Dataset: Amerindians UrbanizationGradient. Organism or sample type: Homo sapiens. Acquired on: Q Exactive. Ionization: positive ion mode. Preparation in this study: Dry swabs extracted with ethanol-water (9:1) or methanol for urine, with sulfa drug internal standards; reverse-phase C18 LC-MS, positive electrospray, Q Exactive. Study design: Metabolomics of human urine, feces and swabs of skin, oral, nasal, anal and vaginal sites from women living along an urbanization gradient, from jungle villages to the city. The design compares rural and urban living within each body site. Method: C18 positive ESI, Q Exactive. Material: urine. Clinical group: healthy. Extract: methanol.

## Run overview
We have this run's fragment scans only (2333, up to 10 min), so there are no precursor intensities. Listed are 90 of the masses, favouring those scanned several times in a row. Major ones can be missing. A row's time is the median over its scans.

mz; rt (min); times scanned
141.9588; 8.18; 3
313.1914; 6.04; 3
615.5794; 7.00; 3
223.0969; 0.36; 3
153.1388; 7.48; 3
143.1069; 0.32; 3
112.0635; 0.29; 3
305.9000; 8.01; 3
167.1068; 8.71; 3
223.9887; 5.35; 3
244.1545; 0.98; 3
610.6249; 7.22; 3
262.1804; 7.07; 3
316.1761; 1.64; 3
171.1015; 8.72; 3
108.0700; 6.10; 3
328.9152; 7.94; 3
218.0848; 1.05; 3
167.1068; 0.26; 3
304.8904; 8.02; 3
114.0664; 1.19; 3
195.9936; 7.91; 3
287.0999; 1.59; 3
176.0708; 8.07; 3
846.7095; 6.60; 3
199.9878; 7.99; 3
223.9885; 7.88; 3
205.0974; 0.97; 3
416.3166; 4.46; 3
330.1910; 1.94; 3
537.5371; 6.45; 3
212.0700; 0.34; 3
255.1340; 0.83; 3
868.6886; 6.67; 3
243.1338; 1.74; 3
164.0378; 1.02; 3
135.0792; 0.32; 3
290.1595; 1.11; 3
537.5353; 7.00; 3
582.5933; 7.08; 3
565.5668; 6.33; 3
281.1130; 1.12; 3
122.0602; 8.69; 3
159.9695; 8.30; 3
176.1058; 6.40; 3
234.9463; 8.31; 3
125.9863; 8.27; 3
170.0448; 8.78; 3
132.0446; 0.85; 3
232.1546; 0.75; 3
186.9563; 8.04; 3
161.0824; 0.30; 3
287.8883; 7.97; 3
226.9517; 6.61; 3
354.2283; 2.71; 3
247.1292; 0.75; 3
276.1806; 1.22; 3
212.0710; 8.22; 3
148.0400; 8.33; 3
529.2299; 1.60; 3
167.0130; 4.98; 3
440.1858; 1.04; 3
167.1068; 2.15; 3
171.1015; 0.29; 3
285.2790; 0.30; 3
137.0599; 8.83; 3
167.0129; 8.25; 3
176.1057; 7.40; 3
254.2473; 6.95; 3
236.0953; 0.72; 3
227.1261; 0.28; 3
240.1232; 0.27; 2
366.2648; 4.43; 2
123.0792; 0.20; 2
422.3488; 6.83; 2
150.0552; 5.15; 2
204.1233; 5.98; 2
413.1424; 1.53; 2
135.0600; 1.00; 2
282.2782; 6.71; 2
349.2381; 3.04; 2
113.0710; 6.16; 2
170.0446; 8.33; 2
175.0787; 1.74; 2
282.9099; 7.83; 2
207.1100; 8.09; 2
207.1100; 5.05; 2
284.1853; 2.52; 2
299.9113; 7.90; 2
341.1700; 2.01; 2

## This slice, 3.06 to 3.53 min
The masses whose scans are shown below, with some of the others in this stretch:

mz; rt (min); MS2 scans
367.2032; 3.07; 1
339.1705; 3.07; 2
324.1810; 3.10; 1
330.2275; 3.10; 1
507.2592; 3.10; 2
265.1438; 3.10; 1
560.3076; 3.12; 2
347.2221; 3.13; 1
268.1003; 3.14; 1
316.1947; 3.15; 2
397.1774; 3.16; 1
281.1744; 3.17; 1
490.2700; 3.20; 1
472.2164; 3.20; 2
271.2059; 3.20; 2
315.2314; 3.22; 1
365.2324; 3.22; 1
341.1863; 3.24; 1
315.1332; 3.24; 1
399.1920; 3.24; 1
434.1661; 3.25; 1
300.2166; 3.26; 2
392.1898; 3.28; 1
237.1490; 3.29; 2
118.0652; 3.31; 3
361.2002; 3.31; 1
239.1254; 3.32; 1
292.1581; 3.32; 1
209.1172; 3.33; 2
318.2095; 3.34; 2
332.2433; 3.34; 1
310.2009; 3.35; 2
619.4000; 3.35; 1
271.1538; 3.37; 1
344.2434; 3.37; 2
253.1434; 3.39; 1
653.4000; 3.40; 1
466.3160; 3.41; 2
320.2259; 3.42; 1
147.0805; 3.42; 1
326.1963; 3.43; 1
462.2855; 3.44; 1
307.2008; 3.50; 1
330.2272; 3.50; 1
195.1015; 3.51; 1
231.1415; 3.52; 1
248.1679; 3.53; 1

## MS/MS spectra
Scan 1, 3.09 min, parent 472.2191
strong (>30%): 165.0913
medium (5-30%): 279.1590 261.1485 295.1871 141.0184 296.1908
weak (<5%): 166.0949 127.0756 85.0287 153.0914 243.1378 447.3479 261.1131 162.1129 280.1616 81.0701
[M+NH4]+ of C22H30O10; probably alpha-CEHC glucuronide, Cc1c(C)c2c(c(C)c1OC1OC(C(=O)O)C(O)C(O)C1O)CCC(C)(CCC(=O)O)O2 or a near isomer. Class: Organooxygen compounds.
Fragment ions: 279.1590: C16H23O4+ | 261.1485: C16H21O3+ | 165.0913: C10H13O2+ | 141.0184: C6H5O4+
Structure candidates for C22H30O10 [M+NH4]+, most likely first: alpha-CEHC glucuronide, Cc1c(C)c2c(c(C)c1OC1OC(C(=O)O)C(O)C(O)C1O)CCC(C)(CCC(=O)O)O2 (36%) | something else (64%)

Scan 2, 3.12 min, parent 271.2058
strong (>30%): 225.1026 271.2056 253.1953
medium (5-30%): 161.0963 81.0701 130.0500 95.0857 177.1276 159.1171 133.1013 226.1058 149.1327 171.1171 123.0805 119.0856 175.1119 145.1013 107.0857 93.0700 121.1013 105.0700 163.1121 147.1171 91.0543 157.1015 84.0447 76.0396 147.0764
The ion is C19H27O+. Possibly formed in the source.
Fragment ions: 271.2056: precursor | 253.1953: C19H25+ | 177.1276: C12H17O+ | 175.1119: C12H15O+ | 171.1171: C13H15+ | 163.1121: C11H15O+ | 161.0963: C11H13O+ | 159.1171: C12H15+ | 157.1015: C12H13+ | 149.1327: C11H17+ | 147.1171: C11H15+ | 145.1013: C11H13+ | 133.1013: C10H13+ | 123.0805: C8H11O+ | 121.1013: C9H13+ | 119.0856: C9H11+ | 107.0857: C8H11+ | 105.0700: C8H9+ | 95.0857: C7H11+ | 93.0700: C7H9+ | 91.0543: C7H7+ | 81.0701: C6H9+

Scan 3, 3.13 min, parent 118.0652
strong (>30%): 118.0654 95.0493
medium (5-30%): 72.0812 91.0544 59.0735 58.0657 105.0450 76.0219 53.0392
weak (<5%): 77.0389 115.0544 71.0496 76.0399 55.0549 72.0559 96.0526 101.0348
The ion is C8H8N+.

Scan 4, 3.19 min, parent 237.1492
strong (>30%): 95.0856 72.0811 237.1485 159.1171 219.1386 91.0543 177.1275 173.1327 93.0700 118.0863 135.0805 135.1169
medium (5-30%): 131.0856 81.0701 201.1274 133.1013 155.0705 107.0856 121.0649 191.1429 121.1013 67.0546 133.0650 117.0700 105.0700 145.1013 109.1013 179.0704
The ion is C14H21O3+.
Fragment ions: 237.1485: precursor | 219.1386: C14H19O2+ | 201.1274: C14H17O+ | 191.1429: C13H19O+ | 179.0704: C10H11O3+ | 177.1275: C12H17O+ | 173.1327: C13H17+ | 159.1171: C12H15+ | 155.0705: C8H11O3+ | 145.1013: C11H13+ | 135.1169: C10H15+ | 135.0805: C9H11O+ | 133.1013: C10H13+ | 133.0650: C9H9O+ | 131.0856: C10H11+ | 121.1013: C9H13+ | 121.0649: C8H9O+ | 117.0700: C9H9+ | 109.1013: C8H13+ | 107.0856: C8H11+ | 105.0700: C8H9+ | 95.0856: C7H11+ | 93.0700: C7H9+ | 91.0543: C7H7+ | 81.0701: C6H9+ | 67.0546: C5H7+

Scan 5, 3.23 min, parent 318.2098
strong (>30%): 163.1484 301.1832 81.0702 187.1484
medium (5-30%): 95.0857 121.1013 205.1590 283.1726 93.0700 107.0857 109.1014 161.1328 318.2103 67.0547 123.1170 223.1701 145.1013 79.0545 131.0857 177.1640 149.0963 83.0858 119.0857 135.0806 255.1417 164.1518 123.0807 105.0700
Likely formula C16H28O3S ([M+NH4]+, ion C16H32NO3S+).
Fragment ions: 318.2103: precursor | 301.1832: C16H29O3S+ | 283.1726: C16H27O2S+ | 255.1417: C14H23O2S+ | 223.1701: C14H23O2+ | 205.1590: C14H21O+ | 187.1484: C14H19+ | 177.1640: C13H21+ | 163.1484: C12H19+ | 161.1328: C12H17+ | 149.0963: C10H13O+ | 145.1013: C11H13+ | 135.0806: C9H11O+ | 131.0857: C10H11+ | 123.1170: C9H15+ | 123.0807: C8H11O+ | 121.1013: C9H13+ | 119.0857: C9H11+ | 109.1014: C8H13+ | 107.0857: C8H11+ | 105.0700: C8H9+ | 95.0857: C7H11+ | 93.0700: C7H9+ | 83.0858: C6H11+ | 81.0702: C6H9+ | 79.0545: C6H7+ | 67.0547: C5H7+

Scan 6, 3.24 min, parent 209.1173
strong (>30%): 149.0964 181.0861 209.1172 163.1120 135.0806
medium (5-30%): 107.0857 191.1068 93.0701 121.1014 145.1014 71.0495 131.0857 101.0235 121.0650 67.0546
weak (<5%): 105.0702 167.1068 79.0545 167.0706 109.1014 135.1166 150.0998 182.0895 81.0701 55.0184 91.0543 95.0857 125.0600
The ion is C12H17O3+.
Fragment ions: 209.1172: precursor | 191.1068: C12H15O2+ | 181.0861: C10H13O3+ | 167.1068: C10H15O2+ | 167.0706: C9H11O3+ | 163.1120: C11H15O+ | 149.0964: C10H13O+ | 145.1014: C11H13+ | 135.1166: C10H15+ | 135.0806: C9H11O+ | 131.0857: C10H11+ | 121.1014: C9H13+ | 121.0650: C8H9O+ | 109.1014: C8H13+ | 107.0857: C8H11+ | 105.0702: C8H9+ | 101.0235: C4H5O3+ | 93.0701: C7H9+ | 91.0543: C7H7+ | 81.0701: C6H9+ | 79.0545: C6H7+ | 71.0495: C4H7O+ | 67.0546: C5H7+ | 55.0184: C3H3O+

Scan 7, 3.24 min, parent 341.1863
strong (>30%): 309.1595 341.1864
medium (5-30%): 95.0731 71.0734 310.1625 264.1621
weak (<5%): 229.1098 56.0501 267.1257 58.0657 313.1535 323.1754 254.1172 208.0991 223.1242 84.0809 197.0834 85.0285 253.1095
Likely formula C20H24N2O3 ([M+H]+, ion C20H25N2O3+). Class: Indoles and derivatives.
Fragment ions: 341.1864: precursor | 309.1595: C19H21N2O2+
Structure candidates for C20H24N2O3 [M+H]+, most likely first: tubotaiwine N-oxide, CCC1C2CC[N+]3([O-])CCC4(C(=Nc5ccccc54)C2C(=O)OC)C13 (34%) | Ibophyllidine N-oxide, CCC1CC2CC(C(=O)OC)=C3Nc4ccccc4C34CC[N+]1([O-])C24 (4%) | something else (62%)

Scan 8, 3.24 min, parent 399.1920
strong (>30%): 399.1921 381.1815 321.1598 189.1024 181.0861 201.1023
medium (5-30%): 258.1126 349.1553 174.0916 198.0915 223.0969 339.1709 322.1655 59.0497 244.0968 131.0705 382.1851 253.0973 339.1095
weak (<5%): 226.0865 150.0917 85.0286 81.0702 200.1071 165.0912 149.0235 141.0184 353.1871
Tentatively COC(=O)C12CC3CC(C(C)O)C1N(CCc1c2[nH]c2ccc(OC)cc12)C3=O or a related isomer (C22H26N2O5, [M+H]+).
Fragment ions: 399.1921: precursor | 381.1815: C22H25N2O4+ | 353.1871: C21H25N2O3+ | 349.1553: C21H21N2O3+ | 339.1709: C20H23N2O3+ | 321.1598: C20H21N2O2+ | 258.1126: C15H16NO3+ | 253.0973: C15H13N2O2+ | 244.0968: C14H14NO3+ | 226.0865: C14H12NO2+ | 223.0969: C12H15O4+ | 201.1023: C12H13N2O+ | 200.1071: C13H14NO+ | 198.0915: C13H12NO+ | 189.1024: C11H13N2O+ | 181.0861: C10H13O3+ | 174.0916: C11H12NO+ | 165.0912: C10H13O2+ | 150.0917: C9H12NO+ | 149.0235: C8H5O3+ | 141.0184: C6H5O4+ | 131.0705: C6H11O3+ | 85.0286: C4H5O2+ | 81.0702: C6H9+ | 59.0497: C3H7O+
Structure candidates for C22H26N2O5 [M+H]+, most likely first: COC(=O)C12CC3CC(C(C)O)C1N(CCc1c2[nH]c2ccc(OC)cc12)C3=O (33%) | CCC1CC2(O)CC3(C(=O)OC)c4[nH]c5ccc(OC)cc5c4CCN(C2=O)C13 (in silico) (3%) | something else (64%)

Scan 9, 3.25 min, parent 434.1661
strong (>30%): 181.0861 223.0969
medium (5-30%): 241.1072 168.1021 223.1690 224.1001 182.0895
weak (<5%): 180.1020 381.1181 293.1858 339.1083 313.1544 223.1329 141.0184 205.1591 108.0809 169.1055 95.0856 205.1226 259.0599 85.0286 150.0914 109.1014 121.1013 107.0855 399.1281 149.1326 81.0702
Likely formula C18H24O11 ([M+NH4]+, ion C18H28NO11+).
Fragment ions: 241.1072: C12H17O5+ | 223.1690: C14H23O2+ | 223.0969: C12H15O4+ | 181.0861: C10H13O3+ | 168.1021: C9H14NO2+

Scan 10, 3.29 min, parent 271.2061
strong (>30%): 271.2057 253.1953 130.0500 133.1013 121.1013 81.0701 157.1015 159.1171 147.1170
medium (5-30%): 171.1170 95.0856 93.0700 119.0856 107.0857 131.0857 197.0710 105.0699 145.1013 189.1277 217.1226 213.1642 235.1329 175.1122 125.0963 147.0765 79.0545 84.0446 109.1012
The ion is C19H27O+. Class: Steroids and steroid derivatives.
Fragment ions: 271.2057: precursor | 253.1953: C19H25+ | 213.1642: C16H21+ | 189.1277: C13H17O+ | 175.1122: C12H15O+ | 171.1170: C13H15+ | 159.1171: C12H15+ | 157.1015: C12H13+ | 147.1170: C11H15+ | 145.1013: C11H13+ | 133.1013: C10H13+ | 131.0857: C10H11+ | 125.0963: C8H13O+ | 121.1013: C9H13+ | 119.0856: C9H11+ | 109.1012: C8H13+ | 107.0857: C8H11+ | 105.0699: C8H9+ | 95.0856: C7H11+ | 93.0700: C7H9+ | 81.0701: C6H9+ | 79.0545: C6H7+

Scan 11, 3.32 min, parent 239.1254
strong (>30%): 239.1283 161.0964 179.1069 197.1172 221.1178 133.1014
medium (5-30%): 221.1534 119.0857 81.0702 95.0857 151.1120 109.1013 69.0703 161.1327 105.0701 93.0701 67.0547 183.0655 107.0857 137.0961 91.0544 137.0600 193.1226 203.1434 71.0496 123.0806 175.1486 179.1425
By mass alone: 109.1013 C8H13+, 95.0857 C7H11+, 81.0702 C6H9+, 71.0496 C4H7O+, 69.0703 C5H9+, 67.0547 C5H7+. Candidate ion formulas, none certain: C11H20NaO4+, score 0.23.

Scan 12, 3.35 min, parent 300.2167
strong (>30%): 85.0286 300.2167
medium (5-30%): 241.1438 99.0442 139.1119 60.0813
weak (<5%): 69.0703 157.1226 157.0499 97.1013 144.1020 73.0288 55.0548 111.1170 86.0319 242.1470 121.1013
[M+H]+ of CAR 9:1, C16H29NO4 (rule-based lipid annotation).
Fragment ions: 300.2167: precursor | 241.1438: C13H21O4+ | 139.1119: C9H15O+ | 99.0442: C5H7O2+ | 85.0286: C4H5O2+ | 69.0703: C5H9+ | 60.0813: C3H10N+

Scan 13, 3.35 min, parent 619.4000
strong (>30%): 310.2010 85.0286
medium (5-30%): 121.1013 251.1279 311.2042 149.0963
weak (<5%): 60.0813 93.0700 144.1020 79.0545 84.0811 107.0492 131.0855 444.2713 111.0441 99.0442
The ion is C34H55N2O8+. Class: Fatty Acyls.
Fragment ions: 310.2010: C17H28NO4+ | 251.1279: C14H19O4+ | 149.0963: C10H13O+ | 144.1020: C7H14NO2+ | 121.1013: C9H13+ | 93.0700: C7H9+ | 85.0286: C4H5O2+ | 60.0813: C3H10N+

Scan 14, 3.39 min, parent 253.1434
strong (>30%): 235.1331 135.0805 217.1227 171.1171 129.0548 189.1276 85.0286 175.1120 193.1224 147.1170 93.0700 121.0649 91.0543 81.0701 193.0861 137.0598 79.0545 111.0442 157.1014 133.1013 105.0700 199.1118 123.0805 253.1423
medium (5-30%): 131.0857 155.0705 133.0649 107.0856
The ion is C14H21O4+.
Fragment ions: 253.1423: precursor | 235.1331: C14H19O3+ | 217.1227: C14H17O2+ | 199.1118: C14H15O+ | 193.1224: C12H17O2+ | 193.0861: C11H13O3+ | 189.1276: C13H17O+ | 175.1120: C12H15O+ | 171.1171: C13H15+ | 157.1014: C12H13+ | 155.0705: C8H11O3+ | 147.1170: C11H15+ | 137.0598: C8H9O2+ | 135.0805: C9H11O+ | 133.1013: C10H13+ | 133.0649: C9H9O+ | 131.0857: C10H11+ | 129.0548: C6H9O3+ | 123.0805: C8H11O+ | 121.0649: C8H9O+ | 111.0442: C6H7O2+ | 107.0856: C8H11+ | 105.0700: C8H9+ | 93.0700: C7H9+ | 91.0543: C7H7+ | 85.0286: C4H5O2+ | 81.0701: C6H9+ | 79.0545: C6H7+

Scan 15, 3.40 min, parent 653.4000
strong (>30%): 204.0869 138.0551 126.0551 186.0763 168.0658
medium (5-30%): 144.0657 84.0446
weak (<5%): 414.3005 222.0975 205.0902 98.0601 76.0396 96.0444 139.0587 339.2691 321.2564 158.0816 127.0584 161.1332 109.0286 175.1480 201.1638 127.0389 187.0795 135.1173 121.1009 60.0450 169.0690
Tentatively CC(=O)NC1C(OC2CCC3(C)C(C2)CC(O)C2C3CCC3(C)C(C(C)CCC(=O)NCC(=O)O)CCC23)OC(CO)C(O)C1O or a related isomer (C34H56N2O10, [M+H]+). Class: Steroids and steroid derivatives.
Fragment ions: 414.3005: C26H40NO3+ | 222.0975: C8H16NO6+ | 204.0869: C8H14NO5+ | 186.0763: C8H12NO4+ | 168.0658: C8H10NO3+ | 144.0657: C6H10NO3+ | 138.0551: C7H8NO2+ | 126.0551: C6H8NO2+ | 84.0446: C4H6NO+

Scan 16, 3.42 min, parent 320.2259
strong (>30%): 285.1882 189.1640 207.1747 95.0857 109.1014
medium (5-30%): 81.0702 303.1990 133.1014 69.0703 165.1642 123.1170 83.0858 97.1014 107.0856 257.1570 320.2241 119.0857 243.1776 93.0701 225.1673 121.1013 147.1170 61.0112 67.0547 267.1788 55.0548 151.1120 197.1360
Likely formula C16H30O3S ([M+NH4]+, ion C16H34NO3S+).
Fragment ions: 320.2241: precursor | 303.1990: C16H31O3S+ | 285.1882: C16H29O2S+ | 267.1788: C16H27OS+ | 257.1570: C14H25O2S+ | 243.1776: C14H27OS+ | 225.1673: C14H25S+ | 207.1747: C14H23O+ | 189.1640: C14H21+ | 165.1642: C12H21+ | 151.1120: C10H15O+ | 147.1170: C11H15+ | 133.1014: C10H13+ | 123.1170: C9H15+ | 121.1013: C9H13+ | 119.0857: C9H11+ | 109.1014: C8H13+ | 107.0856: C8H11+ | 97.1014: C7H13+ | 95.0857: C7H11+ | 93.0701: C7H9+ | 83.0858: C6H11+ | 81.0702: C6H9+ | 69.0703: C5H9+ | 67.0547: C5H7+ | 61.0112: C2H5S+ | 55.0548: C4H7+

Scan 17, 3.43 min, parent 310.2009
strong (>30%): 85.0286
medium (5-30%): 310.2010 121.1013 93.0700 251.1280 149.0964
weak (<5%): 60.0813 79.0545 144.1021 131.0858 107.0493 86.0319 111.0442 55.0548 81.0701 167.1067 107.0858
CAR 10:3, C17H27NO4, [M+H]+; acylcarnitine by its class-specific fragments.
Fragment ions: 310.2010: precursor | 251.1280: C14H19O4+ | 149.0964: C10H13O+ | 121.1013: C9H13+ | 93.0700: C7H9+ | 85.0286: C4H5O2+ | 79.0545: C6H7+ | 60.0813: C3H10N+

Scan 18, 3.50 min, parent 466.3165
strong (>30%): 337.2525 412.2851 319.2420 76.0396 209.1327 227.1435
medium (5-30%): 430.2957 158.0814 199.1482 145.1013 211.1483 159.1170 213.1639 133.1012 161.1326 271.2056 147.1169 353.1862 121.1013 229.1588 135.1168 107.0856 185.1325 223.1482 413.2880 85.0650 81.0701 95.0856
glycocholic acid, C26H43NO6, [M+H]+, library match (level 2). SMILES CC(CCC(O)=NCC(=O)O)C1CCC2C3C(O)CC4CC(O)CCC4(C)C3CC(O)C12C. (Lipids and lipid-like molecules / Steroids and steroid derivatives).
Fragment ions: 430.2957: C26H40NO4+ | 412.2851: C26H38NO3+ | 337.2525: C24H33O+ | 319.2420: C24H31+ | 227.1435: C16H19O+ | 223.1482: C17H19+ | 213.1639: C16H21+ | 211.1483: C16H19+ | 209.1327: C16H17+ | 199.1482: C15H19+ | 185.1325: C14H17+ | 161.1326: C12H17+ | 159.1170: C12H15+ | 158.0814: C7H12NO3+ from *C(C)CCC(O)=NCC(=O)O | 147.1169: C11H15+ | 145.1013: C11H13+ | 135.1168: C10H15+ | 133.1012: C10H13+ | 121.1013: C9H13+ | 107.0856: C8H11+ | 95.0856: C7H11+ | 85.0650: C5H9O+ | 81.0701: C6H9+ | 76.0396: C2H6NO2+

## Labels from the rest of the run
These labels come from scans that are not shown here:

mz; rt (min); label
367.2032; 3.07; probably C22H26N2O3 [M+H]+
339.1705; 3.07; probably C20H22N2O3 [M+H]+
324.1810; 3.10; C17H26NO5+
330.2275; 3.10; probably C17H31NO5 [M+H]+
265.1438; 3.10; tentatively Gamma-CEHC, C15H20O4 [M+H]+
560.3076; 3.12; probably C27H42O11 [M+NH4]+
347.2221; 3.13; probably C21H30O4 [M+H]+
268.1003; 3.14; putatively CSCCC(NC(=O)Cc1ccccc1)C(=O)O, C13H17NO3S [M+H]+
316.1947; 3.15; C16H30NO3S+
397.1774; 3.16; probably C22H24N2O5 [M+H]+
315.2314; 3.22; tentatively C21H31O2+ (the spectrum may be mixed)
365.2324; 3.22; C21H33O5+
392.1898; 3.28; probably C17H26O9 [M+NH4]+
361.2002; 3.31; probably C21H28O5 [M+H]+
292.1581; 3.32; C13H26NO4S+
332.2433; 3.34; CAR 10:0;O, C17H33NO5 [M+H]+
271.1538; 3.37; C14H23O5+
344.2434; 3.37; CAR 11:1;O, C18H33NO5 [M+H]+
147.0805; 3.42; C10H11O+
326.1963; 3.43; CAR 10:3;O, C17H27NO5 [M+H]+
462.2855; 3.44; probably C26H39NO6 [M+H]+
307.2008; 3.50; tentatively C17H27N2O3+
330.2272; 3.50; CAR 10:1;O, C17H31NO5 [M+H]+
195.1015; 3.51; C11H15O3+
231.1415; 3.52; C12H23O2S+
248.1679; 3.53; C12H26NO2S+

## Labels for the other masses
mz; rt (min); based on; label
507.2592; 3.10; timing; probably [M+H-2H2O]+ of the molecule that gives 560.3076 (C27H42O11)
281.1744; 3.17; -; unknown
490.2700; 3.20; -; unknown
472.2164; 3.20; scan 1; likely alpha-CEHC glucuronide or an isomer, C22H30O10 [M+NH4]+
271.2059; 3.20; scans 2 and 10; C19H27O+
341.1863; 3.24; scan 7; probably C20H24N2O3 [M+H]+
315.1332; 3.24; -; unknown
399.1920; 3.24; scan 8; tentatively COC(=O)C12CC3CC(C(C)O)C1N(CCc1c2[nH]c2ccc(OC)cc12)C3=O or an isomer, C22H26N2O5 [M+H]+
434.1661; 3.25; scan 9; probably C18H24O11 [M+NH4]+
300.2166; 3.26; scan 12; CAR 9:1, C16H29NO4 [M+H]+
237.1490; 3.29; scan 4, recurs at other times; C14H21O3+ (perhaps background, or a peak's tail)
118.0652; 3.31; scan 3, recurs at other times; probably C8H8N+ (perhaps background, or a peak's tail)
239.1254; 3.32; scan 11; unknown
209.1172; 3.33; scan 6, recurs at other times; C12H17O3+ (perhaps background, or a peak's tail)
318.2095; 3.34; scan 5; probably C16H28O3S [M+NH4]+
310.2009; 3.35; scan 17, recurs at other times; CAR 10:3, C17H27NO4 [M+H]+ (perhaps background, or a peak's tail)
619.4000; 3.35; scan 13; C34H55N2O8+
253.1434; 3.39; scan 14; C14H21O4+
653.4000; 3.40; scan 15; tentatively CC(=O)NC1C(OC2CCC3(C)C(C2)CC(O)C2C3CCC3(C)C(C(C)CCC(=O)NCC(=O)O)CCC23)OC(CO)C(O)C1O or an isomer, C34H56N2O10 [M+H]+
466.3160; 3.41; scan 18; putatively glycocholic acid, C26H43NO6 [M+H]+
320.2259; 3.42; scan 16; probably C16H30O3S [M+NH4]+

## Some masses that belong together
- At 3.12 min, 2 masses probably come from one molecule, C27H42O11: 560.3076 [M+NH4]+ and 507.2592 [M+H-2H2O]+.